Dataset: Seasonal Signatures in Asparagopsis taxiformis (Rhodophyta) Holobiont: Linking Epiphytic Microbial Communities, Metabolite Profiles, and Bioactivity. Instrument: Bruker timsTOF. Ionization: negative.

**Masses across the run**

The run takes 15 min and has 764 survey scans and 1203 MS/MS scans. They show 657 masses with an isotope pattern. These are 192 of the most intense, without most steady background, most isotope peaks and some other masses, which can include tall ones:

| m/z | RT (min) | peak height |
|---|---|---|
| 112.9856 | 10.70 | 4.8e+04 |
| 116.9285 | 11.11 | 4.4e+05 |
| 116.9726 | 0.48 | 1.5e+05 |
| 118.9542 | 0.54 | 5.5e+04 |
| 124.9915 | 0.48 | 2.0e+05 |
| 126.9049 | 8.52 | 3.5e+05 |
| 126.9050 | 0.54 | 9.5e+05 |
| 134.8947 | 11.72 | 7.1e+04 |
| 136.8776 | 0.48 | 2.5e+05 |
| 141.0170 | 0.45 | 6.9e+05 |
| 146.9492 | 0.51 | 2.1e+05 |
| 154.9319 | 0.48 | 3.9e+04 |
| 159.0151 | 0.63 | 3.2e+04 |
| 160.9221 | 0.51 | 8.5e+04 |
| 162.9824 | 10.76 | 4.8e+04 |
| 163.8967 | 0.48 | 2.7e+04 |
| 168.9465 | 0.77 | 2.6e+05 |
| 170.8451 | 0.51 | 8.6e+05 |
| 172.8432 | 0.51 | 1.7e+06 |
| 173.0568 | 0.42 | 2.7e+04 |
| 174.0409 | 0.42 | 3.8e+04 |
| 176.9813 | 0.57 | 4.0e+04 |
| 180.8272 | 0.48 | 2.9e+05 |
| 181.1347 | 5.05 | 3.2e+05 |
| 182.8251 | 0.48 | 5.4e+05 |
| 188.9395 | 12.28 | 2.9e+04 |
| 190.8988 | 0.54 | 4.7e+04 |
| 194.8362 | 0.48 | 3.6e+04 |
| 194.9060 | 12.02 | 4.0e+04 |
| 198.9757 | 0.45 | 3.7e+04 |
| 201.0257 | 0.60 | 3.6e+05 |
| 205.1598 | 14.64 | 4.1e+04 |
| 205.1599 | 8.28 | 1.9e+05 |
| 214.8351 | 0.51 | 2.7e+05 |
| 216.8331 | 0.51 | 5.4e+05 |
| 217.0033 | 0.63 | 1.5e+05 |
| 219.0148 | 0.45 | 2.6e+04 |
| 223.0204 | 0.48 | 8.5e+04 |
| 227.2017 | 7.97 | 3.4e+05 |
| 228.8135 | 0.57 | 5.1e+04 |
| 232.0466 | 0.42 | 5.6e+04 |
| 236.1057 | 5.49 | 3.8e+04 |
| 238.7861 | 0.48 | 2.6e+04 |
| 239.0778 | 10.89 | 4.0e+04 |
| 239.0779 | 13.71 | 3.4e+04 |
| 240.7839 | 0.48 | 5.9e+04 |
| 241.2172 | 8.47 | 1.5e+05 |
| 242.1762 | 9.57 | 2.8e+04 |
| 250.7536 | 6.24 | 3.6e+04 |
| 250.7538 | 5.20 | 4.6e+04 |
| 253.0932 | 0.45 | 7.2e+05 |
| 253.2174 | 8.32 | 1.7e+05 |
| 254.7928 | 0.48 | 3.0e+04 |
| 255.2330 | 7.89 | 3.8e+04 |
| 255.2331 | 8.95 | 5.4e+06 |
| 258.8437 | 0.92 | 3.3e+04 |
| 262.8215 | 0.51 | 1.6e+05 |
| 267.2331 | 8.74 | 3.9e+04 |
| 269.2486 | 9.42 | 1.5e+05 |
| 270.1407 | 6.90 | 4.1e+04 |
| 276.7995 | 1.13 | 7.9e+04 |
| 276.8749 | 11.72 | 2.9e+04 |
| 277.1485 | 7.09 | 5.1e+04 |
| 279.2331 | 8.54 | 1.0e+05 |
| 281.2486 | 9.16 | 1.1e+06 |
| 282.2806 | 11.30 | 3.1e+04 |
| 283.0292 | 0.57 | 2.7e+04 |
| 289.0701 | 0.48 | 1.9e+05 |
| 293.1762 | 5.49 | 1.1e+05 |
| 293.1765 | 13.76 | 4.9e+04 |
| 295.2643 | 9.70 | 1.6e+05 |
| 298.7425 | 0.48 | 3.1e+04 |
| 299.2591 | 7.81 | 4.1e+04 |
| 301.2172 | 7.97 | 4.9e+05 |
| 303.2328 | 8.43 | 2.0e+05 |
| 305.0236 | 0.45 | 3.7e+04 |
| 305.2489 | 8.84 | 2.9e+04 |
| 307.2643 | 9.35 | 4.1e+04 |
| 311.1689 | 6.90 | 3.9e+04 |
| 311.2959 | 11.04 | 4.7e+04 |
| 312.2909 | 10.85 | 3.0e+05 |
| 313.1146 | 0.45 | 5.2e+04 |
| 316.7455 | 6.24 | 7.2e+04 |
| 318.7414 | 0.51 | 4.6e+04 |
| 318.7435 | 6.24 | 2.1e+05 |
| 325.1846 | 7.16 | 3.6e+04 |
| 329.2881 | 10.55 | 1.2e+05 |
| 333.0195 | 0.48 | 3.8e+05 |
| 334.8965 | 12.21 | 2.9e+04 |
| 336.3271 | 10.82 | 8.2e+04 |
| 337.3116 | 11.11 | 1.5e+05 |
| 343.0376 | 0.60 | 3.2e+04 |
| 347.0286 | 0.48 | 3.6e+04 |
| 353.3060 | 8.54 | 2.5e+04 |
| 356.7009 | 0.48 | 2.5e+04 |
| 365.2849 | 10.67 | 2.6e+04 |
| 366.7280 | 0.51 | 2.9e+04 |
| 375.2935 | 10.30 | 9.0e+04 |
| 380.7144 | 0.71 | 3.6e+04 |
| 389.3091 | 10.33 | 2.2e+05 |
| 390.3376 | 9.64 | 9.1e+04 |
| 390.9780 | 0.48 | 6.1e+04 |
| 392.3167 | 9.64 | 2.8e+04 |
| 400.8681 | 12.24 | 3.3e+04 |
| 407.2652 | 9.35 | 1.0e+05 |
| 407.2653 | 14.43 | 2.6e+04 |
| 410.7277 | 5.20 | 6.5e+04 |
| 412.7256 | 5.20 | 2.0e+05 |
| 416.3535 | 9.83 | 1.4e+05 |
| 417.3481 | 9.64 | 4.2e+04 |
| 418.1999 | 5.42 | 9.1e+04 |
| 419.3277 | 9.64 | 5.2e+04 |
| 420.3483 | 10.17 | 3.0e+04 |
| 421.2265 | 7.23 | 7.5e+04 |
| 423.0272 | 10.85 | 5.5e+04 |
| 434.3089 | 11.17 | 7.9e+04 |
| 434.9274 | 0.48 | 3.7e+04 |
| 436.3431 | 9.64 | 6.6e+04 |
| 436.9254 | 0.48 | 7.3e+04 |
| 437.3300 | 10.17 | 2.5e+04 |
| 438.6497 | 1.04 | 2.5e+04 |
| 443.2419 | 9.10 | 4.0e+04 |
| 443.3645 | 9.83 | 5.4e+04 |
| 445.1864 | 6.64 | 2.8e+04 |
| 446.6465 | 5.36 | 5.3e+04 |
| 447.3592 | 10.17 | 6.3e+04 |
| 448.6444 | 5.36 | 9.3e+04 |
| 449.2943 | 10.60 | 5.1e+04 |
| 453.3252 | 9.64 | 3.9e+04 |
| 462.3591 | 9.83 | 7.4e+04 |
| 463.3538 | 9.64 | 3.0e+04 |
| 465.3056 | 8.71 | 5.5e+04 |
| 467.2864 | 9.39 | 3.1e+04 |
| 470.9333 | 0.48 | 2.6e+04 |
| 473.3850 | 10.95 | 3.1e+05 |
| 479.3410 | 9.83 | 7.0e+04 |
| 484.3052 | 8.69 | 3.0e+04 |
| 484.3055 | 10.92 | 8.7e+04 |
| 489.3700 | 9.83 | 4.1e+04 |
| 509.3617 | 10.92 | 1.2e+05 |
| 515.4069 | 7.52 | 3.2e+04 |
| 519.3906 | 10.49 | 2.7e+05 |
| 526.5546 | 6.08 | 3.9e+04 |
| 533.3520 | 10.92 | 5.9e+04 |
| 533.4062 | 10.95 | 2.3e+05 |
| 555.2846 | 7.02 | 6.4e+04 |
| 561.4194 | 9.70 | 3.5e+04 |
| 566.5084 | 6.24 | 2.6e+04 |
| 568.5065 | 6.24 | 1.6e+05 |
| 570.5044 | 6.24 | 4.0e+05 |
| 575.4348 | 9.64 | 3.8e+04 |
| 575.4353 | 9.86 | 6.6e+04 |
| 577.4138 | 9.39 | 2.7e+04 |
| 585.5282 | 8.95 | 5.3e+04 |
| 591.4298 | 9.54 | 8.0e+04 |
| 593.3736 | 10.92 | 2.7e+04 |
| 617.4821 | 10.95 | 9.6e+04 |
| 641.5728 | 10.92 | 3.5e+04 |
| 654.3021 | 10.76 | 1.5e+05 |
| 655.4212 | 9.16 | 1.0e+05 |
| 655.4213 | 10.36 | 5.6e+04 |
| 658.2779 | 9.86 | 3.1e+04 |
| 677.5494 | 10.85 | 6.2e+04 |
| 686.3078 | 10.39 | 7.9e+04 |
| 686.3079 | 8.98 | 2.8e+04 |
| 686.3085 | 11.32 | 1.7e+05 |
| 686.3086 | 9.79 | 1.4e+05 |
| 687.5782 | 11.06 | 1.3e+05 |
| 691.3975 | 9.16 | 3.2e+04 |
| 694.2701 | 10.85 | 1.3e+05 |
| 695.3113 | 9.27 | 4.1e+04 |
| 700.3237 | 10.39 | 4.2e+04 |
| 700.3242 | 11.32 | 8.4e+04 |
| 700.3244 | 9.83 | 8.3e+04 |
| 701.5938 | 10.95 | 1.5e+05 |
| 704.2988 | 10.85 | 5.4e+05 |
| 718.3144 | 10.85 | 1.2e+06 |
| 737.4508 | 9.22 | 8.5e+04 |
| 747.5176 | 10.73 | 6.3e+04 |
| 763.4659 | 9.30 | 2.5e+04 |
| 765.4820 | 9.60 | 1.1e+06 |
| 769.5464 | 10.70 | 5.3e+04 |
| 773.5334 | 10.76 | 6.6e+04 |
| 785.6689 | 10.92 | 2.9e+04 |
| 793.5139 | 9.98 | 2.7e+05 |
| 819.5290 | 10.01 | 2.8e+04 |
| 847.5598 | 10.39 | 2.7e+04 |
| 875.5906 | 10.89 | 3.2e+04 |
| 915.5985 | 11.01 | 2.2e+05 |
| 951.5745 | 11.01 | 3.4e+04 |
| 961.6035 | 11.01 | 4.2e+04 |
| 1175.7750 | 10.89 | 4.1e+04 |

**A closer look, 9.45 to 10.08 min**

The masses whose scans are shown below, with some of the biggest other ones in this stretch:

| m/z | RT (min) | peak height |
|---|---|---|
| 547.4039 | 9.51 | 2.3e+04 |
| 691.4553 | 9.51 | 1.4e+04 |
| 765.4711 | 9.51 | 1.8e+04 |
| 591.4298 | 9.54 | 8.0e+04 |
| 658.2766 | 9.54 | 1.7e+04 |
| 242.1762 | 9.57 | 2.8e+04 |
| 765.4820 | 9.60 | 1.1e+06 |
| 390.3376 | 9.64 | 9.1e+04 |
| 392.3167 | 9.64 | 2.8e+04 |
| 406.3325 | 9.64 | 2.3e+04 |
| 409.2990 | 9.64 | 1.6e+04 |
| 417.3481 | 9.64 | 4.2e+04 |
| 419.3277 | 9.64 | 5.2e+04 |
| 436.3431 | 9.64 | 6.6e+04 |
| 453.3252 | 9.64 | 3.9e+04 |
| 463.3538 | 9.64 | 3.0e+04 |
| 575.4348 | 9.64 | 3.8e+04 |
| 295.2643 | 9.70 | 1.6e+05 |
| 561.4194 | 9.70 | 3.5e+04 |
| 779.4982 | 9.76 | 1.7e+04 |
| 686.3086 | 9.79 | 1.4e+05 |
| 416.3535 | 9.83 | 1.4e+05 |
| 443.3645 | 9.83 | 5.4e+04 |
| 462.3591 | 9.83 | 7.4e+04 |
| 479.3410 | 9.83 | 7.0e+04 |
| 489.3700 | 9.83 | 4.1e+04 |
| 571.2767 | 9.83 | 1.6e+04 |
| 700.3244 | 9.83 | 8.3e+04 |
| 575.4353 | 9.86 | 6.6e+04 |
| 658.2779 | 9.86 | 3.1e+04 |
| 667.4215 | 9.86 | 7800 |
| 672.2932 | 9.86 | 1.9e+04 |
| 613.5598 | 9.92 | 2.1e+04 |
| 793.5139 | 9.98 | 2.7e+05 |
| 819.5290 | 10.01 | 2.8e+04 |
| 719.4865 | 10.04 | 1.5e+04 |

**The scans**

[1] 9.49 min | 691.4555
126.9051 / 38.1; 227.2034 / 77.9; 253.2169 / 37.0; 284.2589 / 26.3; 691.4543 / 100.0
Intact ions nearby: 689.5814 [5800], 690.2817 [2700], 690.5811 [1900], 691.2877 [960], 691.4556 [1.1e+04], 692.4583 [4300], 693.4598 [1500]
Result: The ion is C36H68O10P-.

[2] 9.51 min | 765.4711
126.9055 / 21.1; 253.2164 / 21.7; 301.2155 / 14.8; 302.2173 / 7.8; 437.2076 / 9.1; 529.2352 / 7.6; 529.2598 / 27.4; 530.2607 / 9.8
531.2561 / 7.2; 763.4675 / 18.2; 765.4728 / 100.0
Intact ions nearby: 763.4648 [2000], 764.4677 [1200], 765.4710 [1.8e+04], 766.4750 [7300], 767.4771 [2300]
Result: Ion formula probably C42H70O10P-. A better scan would help confirm this.

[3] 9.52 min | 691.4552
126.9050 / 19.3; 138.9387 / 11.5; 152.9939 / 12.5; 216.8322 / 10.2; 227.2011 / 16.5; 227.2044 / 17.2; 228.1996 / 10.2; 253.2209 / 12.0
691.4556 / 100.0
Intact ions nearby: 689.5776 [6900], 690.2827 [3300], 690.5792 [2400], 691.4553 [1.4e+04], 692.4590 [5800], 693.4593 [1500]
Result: The ion is C36H68O10P-. A better scan would help confirm this.

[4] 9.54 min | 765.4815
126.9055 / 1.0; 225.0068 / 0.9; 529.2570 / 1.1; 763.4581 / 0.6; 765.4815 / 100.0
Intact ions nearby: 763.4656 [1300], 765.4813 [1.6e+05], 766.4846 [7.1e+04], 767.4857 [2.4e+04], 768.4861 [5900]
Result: The ion is C39H73O12S-. A better scan would help confirm this.

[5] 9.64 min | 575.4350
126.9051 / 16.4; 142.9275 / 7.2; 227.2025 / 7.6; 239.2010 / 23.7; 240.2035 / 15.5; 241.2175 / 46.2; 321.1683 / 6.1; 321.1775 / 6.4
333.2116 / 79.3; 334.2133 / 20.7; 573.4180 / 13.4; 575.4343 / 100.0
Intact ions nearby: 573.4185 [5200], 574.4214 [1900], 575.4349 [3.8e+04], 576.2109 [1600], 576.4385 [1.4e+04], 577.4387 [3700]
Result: Tentative formulas, best first: C32H63O6S-, score 0.11. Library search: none.

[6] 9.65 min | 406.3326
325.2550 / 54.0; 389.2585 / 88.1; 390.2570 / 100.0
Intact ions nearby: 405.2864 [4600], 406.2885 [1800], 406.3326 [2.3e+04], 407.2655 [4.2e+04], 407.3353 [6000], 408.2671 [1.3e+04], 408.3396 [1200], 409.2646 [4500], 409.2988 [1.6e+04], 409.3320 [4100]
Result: Ion formula probably C25H44NO3-. Much of the strong signal is not assigned to this ion.

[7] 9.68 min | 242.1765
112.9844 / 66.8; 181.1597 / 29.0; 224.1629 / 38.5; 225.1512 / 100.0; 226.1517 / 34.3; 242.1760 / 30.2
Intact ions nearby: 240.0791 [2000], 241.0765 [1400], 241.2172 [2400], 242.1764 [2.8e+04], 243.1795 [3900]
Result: The ion is C13H24NO3-. A better scan would help confirm this.

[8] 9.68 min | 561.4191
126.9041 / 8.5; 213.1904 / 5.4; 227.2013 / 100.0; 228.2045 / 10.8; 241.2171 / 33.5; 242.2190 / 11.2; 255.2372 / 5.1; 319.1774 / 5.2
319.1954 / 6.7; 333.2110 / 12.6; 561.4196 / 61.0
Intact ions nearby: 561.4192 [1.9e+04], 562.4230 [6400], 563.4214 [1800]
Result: Ion formula probably C31H61O6S-.
Peaks:
- 227.2013 C14H27O2-
- 241.2171 C15H29O2-
- 319.1954 C16H31O4S-
- 333.2110 C17H33O4S-
- 561.4196 C31H61O6S- (precursor)

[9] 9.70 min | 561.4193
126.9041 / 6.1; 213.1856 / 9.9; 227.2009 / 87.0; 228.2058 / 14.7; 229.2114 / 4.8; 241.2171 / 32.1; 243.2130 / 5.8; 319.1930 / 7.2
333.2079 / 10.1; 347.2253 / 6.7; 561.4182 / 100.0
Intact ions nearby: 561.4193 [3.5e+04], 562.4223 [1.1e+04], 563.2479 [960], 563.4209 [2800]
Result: Ion formula probably C31H61O6S-.
Peaks:
- 213.1856 C13H25O2-
- 227.2009 C14H27O2-
- 241.2171 C15H29O2-
- 347.2253 C18H35O4S-
- 561.4182 C31H61O6S- (precursor)

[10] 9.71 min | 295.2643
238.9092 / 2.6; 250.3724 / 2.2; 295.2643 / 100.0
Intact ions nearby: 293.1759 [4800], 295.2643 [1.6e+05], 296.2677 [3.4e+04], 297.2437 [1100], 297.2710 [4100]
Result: The ion is C19H35O2-. A better scan would help confirm this.

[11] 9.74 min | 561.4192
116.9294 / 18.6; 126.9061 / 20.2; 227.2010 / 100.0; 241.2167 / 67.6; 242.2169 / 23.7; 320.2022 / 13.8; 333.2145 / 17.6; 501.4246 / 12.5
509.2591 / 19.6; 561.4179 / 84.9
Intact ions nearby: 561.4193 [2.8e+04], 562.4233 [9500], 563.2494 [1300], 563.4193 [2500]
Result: Tentative formulas, best first: C33H58N2O3P-, score 0.09. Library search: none.

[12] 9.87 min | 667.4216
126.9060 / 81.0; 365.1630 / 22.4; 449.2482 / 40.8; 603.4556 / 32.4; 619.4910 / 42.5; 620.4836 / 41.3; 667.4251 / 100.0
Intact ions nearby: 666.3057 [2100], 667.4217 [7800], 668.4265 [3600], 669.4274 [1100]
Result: Ion formula probably C40H59O8-. A better scan would help confirm this. Much of the strong signal is not assigned to this ion.

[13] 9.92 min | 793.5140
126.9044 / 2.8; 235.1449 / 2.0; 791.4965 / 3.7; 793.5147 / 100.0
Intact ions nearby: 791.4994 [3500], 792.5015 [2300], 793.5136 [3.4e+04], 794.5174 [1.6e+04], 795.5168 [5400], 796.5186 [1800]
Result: Ion formula probably C41H77O12S-. A better scan would help confirm this.

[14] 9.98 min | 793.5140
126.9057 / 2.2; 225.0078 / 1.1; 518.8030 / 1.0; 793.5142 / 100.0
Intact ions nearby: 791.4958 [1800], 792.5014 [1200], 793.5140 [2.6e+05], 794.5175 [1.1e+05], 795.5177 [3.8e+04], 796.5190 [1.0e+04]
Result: Ion formula probably C41H77O12S-.

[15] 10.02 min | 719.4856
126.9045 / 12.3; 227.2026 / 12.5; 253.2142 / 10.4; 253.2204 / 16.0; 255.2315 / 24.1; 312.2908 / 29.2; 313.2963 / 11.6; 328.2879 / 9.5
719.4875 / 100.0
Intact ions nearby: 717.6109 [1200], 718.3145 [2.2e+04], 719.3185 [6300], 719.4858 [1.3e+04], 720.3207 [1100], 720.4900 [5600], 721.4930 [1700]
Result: The ion is C38H72O10P-. A better scan would help confirm this.

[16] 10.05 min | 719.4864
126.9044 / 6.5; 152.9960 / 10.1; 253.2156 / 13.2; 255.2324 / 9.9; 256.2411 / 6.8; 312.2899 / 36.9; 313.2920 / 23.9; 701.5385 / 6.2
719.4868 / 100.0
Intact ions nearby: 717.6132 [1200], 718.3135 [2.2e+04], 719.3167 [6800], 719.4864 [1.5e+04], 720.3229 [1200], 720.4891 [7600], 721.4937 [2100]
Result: Ion formula probably C38H72O10P-.

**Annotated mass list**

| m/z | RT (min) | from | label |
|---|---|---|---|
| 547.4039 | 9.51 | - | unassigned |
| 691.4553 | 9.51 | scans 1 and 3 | probably C36H68O10P- |
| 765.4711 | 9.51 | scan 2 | tentatively C42H70O10P- |
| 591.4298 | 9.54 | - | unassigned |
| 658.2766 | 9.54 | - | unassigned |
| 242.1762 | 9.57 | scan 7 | probably C13H24NO3- |
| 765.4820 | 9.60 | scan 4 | probably C39H73O12S- |
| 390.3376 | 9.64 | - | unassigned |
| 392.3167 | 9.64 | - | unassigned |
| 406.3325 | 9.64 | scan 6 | tentatively C25H44NO3- (the spectrum may be mixed) |
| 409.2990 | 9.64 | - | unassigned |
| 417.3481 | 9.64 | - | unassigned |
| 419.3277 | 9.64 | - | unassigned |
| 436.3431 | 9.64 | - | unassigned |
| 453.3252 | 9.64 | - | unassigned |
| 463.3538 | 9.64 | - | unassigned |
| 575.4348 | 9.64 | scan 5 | unassigned |
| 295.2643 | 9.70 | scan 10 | probably C19H35O2- |
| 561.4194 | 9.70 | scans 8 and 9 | tentatively C31H61O6S- |
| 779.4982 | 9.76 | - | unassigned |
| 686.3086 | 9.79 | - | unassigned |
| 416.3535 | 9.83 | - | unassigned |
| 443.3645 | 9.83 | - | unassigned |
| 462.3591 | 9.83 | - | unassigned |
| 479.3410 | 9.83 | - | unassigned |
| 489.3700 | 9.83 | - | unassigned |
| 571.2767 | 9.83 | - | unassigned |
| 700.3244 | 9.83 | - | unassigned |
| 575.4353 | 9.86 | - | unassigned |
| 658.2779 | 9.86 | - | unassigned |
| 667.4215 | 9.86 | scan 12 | tentatively C40H59O8- (the spectrum may be mixed) |
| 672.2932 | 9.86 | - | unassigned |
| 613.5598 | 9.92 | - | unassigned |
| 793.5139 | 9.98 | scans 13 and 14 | tentatively C41H77O12S- |
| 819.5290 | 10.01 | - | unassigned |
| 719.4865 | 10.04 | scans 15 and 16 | probably C38H72O10P- |